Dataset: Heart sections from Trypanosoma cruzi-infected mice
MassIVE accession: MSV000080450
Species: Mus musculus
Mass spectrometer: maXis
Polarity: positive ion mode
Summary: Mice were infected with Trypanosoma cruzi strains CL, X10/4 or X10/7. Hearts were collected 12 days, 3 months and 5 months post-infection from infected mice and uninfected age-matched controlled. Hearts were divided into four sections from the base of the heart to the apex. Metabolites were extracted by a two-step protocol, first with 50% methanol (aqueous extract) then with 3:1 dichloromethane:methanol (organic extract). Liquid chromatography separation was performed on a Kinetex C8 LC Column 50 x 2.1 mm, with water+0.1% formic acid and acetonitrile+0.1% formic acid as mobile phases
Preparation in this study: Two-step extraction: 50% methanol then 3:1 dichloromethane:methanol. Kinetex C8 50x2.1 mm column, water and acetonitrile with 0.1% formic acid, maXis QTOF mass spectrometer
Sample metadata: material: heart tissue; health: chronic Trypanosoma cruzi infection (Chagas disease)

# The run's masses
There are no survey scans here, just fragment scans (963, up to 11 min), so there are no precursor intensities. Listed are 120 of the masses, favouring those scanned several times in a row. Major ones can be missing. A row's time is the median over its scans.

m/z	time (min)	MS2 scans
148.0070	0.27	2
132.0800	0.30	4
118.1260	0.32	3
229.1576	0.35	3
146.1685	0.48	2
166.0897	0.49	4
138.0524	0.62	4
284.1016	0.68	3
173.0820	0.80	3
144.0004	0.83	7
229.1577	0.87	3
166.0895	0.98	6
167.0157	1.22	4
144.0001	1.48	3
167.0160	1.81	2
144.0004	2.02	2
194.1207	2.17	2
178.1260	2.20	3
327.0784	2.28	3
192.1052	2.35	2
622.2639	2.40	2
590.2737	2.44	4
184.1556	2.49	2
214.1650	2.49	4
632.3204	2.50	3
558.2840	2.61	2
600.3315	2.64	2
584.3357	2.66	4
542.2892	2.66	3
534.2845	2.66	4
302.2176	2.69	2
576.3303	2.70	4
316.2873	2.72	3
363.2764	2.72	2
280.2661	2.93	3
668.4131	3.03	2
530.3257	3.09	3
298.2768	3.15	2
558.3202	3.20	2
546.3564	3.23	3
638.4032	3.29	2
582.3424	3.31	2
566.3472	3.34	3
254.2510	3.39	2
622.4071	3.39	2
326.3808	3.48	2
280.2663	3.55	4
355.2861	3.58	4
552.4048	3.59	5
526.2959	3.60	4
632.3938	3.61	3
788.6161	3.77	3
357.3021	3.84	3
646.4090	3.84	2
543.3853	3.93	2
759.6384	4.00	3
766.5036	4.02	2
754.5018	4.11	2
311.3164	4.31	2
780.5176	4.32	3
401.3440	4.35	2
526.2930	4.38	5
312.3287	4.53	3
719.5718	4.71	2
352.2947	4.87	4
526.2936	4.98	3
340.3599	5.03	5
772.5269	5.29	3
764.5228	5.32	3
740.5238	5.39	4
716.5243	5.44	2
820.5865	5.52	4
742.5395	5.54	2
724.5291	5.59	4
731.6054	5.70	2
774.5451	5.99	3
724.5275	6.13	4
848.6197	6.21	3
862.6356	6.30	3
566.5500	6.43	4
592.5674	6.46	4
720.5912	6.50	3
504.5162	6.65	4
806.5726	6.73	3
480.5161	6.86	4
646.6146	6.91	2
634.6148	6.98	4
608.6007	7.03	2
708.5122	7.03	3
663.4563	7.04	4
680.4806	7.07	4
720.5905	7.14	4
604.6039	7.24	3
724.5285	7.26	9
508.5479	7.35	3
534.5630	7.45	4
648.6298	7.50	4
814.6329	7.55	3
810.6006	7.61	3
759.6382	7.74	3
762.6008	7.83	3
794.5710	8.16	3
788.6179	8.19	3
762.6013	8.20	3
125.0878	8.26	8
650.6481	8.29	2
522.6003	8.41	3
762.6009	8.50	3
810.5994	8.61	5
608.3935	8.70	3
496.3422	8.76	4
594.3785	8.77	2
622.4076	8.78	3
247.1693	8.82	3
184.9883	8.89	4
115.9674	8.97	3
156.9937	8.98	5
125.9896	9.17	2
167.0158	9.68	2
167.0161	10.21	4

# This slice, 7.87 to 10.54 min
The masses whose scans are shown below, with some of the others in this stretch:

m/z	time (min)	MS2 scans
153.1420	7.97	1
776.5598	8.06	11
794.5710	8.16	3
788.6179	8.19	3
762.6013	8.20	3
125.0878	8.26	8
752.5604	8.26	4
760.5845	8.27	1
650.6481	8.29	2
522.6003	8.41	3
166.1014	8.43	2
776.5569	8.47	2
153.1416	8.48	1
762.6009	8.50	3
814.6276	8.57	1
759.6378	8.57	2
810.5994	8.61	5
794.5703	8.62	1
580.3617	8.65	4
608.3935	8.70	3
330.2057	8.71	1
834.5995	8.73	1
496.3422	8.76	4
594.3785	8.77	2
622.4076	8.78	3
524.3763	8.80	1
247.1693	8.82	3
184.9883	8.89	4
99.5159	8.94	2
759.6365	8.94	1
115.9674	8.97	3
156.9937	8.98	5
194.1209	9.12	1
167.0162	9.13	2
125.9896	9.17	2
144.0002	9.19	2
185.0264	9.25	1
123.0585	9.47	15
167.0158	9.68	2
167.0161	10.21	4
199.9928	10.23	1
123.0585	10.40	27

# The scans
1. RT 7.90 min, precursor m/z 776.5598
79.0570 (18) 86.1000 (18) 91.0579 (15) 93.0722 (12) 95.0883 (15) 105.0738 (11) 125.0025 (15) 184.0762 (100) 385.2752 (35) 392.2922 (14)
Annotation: Composition C45H79NO7P+; not identified further. A better scan would help confirm this. Estimated probability 0.91.

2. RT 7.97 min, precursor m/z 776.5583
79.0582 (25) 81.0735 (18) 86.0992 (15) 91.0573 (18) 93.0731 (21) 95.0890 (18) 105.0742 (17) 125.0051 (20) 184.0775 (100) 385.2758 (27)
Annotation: Ion formula probably C45H79NO7P+. A better scan would help confirm this. Estimated probability 0.89.

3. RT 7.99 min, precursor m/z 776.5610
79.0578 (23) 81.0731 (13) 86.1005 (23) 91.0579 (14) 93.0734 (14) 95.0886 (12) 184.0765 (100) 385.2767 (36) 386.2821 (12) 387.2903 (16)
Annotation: A weak lead: PE O-40:7, C45H78NO7P, [M+H]+. A better scan would help confirm this. Estimated probability 0.67.
Assigned peaks:
387.2903 C25H39O3+

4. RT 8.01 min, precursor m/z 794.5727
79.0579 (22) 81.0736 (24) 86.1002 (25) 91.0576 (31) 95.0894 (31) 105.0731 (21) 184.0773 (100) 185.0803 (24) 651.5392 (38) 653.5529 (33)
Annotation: Composition C45H81NO8P+; not identified further.

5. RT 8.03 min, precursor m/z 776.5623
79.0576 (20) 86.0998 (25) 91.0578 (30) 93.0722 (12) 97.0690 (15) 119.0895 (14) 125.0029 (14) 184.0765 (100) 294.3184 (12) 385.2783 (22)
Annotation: Ion formula probably C45H79NO7P+. Estimated probability 0.85.
Assigned peaks:
294.3184 C20H40N+

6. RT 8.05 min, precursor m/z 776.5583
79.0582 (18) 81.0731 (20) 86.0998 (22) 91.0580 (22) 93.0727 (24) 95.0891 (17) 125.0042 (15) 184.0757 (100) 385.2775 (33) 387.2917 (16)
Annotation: Composition C45H79NO7P+; not identified further. A better scan would help confirm this. Estimated probability 0.96.
Assigned peaks:
387.2917 C25H39O3+

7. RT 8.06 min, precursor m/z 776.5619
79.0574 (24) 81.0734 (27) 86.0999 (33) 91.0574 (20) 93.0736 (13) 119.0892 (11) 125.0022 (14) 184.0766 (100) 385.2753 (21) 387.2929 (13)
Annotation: Ion formula probably C45H79NO7P+.

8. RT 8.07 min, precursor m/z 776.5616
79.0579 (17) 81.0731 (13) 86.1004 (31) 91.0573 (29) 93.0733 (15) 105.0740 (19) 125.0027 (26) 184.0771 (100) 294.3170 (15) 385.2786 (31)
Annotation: Ion formula probably C45H79NO7P+. Estimated probability 0.85.
Assigned peaks:
294.3170 C20H40N+

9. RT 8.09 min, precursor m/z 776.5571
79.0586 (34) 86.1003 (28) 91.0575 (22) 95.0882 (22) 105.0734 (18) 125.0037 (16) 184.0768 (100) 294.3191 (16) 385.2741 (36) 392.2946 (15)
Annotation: Ion formula probably C45H79NO7P+.
Assigned peaks:
294.3191 C20H40N+

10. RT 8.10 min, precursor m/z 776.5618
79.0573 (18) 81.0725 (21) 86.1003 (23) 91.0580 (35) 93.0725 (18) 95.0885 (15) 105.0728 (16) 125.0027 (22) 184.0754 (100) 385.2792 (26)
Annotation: Composition C45H79NO7P+; not identified further. A better scan would help confirm this. Some main peaks are unassigned, so the spectrum may be mixed.

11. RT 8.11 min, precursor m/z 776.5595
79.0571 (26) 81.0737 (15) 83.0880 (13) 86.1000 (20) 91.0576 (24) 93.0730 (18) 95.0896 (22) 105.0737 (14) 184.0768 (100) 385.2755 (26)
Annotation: Composition C45H79NO7P+; not identified further. A better scan would help confirm this. Some main peaks are unassigned, so the spectrum may be mixed.

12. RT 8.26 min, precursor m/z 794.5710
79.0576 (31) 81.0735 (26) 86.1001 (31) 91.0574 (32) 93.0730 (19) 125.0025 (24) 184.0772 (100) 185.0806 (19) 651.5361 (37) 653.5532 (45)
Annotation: Composition C45H81NO8P+; not identified further.

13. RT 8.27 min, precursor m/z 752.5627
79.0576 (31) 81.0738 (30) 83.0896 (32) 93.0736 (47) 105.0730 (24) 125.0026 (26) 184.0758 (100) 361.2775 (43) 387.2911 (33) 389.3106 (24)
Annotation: Ion formula probably C43H79NO7P+.

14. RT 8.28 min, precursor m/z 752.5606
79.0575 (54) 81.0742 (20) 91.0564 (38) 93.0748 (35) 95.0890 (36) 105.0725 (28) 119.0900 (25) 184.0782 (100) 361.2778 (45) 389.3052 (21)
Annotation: Composition C43H79NO7P+; not identified further. Some main peaks are unassigned, so the spectrum may be mixed.

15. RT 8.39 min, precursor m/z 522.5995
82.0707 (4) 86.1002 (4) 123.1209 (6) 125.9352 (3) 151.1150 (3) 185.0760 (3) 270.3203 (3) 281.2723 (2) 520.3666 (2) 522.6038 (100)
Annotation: Ion formula probably C36H76N+. A better scan would help confirm this.

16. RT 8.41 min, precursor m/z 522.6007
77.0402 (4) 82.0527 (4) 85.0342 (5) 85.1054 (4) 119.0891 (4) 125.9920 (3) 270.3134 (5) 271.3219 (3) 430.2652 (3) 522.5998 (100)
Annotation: Ion formula probably C36H76N+. A better scan would help confirm this.

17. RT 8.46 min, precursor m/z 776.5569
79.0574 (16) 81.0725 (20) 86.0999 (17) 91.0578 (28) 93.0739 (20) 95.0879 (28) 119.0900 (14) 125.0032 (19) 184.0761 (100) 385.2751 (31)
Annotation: Ion formula probably C45H79NO7P+. Estimated probability 0.81. Likely class: Glycerophospholipids.

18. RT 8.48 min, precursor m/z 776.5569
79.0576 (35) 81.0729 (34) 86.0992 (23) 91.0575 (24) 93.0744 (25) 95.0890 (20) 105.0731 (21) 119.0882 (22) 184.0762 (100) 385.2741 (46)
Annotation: Composition C45H79NO7P+; not identified further. A better scan would help confirm this. Estimated probability 0.93.

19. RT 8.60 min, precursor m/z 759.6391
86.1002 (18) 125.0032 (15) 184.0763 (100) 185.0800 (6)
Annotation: Likely the lipid SM 38:1;O2 (C43H87N2O6P, [M+H]+). A better scan would help confirm this. Estimated probability 0.80.

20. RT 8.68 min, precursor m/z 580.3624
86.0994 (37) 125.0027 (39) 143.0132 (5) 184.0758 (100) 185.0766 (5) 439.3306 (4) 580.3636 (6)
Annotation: C28H55NO9P+; most likely C28H54NO9P as [M+H]+. No structure assigned. Estimated probability 0.91.

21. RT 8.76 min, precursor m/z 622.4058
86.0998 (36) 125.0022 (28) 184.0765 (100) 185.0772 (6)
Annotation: A weak lead: PC 23:1;O, C31H60NO9P, [M+H]+. Estimated probability 0.93.

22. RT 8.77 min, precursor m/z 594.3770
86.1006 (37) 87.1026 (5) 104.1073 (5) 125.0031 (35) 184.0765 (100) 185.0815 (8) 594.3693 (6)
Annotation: Likely the lipid PC 21:1;O (C29H57NO9P, [M]+). Estimated probability 0.82.
Assigned peaks:
104.1073 C5H14NO+

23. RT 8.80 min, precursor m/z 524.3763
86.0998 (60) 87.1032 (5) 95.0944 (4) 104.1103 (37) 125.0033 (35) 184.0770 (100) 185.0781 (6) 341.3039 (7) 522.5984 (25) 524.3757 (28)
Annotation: Composition C26H55NO7P+; not identified further. A better scan would help confirm this. Estimated probability 0.94.
Assigned peaks:
524.3757 precursor
341.3039 C21H41O3+ (C5H14NO4P lost)

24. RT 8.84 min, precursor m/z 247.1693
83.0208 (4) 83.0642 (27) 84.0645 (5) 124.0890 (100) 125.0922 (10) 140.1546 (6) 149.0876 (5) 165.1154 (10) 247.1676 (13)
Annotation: Ion formula probably C12H19N6+. A better scan would help confirm this. Some main peaks are unassigned, so the spectrum may be mixed.

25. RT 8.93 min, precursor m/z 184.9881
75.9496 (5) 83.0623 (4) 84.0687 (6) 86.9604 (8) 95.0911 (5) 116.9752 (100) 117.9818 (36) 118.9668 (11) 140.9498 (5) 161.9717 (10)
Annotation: Reads as inorganic or metal-containing ion. A better scan would help confirm this. Estimated probability 0.73.

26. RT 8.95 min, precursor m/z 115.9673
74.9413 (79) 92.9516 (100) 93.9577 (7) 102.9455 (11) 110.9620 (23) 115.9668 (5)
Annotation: Reads as inorganic or metal-containing ion. Estimated probability 0.80.

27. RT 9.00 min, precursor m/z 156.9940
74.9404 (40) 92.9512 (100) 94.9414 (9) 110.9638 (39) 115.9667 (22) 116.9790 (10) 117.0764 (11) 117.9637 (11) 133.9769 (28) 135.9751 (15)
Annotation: Reads as inorganic or metal-containing ion. Estimated probability 0.80.

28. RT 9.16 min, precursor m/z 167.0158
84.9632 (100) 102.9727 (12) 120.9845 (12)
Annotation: Reads as inorganic or metal-containing ion. Estimated probability 0.80.

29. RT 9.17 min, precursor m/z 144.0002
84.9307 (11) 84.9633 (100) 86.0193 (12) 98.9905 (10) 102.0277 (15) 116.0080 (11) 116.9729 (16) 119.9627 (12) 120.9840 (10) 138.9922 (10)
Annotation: Reads as inorganic or metal-containing ion. A better scan would help confirm this. Estimated probability 0.75.

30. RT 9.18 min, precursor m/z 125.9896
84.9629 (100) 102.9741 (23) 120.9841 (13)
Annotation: Reads as inorganic or metal-containing ion. Estimated probability 0.80.

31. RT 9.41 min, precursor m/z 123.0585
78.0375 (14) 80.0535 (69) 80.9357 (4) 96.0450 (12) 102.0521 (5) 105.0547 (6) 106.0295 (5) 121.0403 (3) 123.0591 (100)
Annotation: Precursor loses HNCO to 80.0535, CH3NO to 78.0375. No formula scored well. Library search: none.

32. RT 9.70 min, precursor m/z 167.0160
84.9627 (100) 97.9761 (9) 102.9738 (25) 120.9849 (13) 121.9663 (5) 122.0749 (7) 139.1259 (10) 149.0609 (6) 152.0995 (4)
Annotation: Reads as inorganic or metal-containing ion. Estimated probability 0.80.

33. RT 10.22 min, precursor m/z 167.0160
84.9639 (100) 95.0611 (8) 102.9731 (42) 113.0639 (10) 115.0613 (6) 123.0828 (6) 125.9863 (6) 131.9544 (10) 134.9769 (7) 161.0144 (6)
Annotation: Reads as inorganic or metal-containing ion. Estimated probability 0.80.

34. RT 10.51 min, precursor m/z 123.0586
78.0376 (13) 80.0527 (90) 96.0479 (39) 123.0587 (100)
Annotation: Precursor loses HCN to 96.0479, HNCO to 80.0527, CH3NO to 78.0376. No formula scored well. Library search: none.

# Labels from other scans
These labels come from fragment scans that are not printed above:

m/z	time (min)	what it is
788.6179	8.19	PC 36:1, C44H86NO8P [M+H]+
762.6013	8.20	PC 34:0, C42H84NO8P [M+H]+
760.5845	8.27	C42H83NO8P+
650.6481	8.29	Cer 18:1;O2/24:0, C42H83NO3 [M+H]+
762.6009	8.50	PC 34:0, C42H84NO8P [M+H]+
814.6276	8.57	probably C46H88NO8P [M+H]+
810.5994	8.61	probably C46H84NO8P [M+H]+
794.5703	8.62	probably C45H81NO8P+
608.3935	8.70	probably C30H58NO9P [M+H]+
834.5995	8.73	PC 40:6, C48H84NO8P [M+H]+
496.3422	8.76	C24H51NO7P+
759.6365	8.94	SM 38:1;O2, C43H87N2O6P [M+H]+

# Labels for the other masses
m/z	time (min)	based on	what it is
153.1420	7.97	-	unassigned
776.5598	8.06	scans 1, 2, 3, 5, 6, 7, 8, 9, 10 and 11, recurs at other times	tentatively PE O-40:7, C45H78NO7P [M+H]+ (perhaps background, or a peak's tail)
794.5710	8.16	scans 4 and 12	probably C45H81NO8P+
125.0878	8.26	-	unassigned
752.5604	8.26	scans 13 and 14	tentatively C43H79NO7P+
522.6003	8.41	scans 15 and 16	tentatively C36H76N+
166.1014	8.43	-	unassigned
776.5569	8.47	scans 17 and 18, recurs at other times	tentatively C45H79NO7P+ (perhaps background, or a peak's tail)
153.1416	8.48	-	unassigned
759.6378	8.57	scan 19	likely SM 38:1;O2, C43H87N2O6P [M+H]+
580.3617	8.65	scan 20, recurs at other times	probably C28H54NO9P [M+H]+ (perhaps background, or a peak's tail)
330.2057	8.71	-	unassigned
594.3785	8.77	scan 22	likely PC 21:1;O, C29H57NO9P [M]+
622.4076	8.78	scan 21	tentatively PC 23:1;O, C31H60NO9P [M+H]+
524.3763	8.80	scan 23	probably C26H55NO7P+
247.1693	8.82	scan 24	tentatively C12H19N6+ (the spectrum may be mixed)
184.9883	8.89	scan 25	probably an inorganic or metal-containing ion
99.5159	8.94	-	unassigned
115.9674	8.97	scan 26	probably an inorganic or metal-containing ion
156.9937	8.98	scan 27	probably an inorganic or metal-containing ion
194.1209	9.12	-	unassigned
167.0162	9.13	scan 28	probably an inorganic or metal-containing ion
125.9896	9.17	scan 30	probably an inorganic or metal-containing ion
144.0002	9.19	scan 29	probably an inorganic or metal-containing ion
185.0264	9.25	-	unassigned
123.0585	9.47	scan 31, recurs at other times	unassigned (perhaps background, or a peak's tail)
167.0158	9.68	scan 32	probably an inorganic or metal-containing ion
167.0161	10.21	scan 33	probably an inorganic or metal-containing ion
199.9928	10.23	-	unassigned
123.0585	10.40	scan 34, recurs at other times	unassigned (perhaps background, or a peak's tail)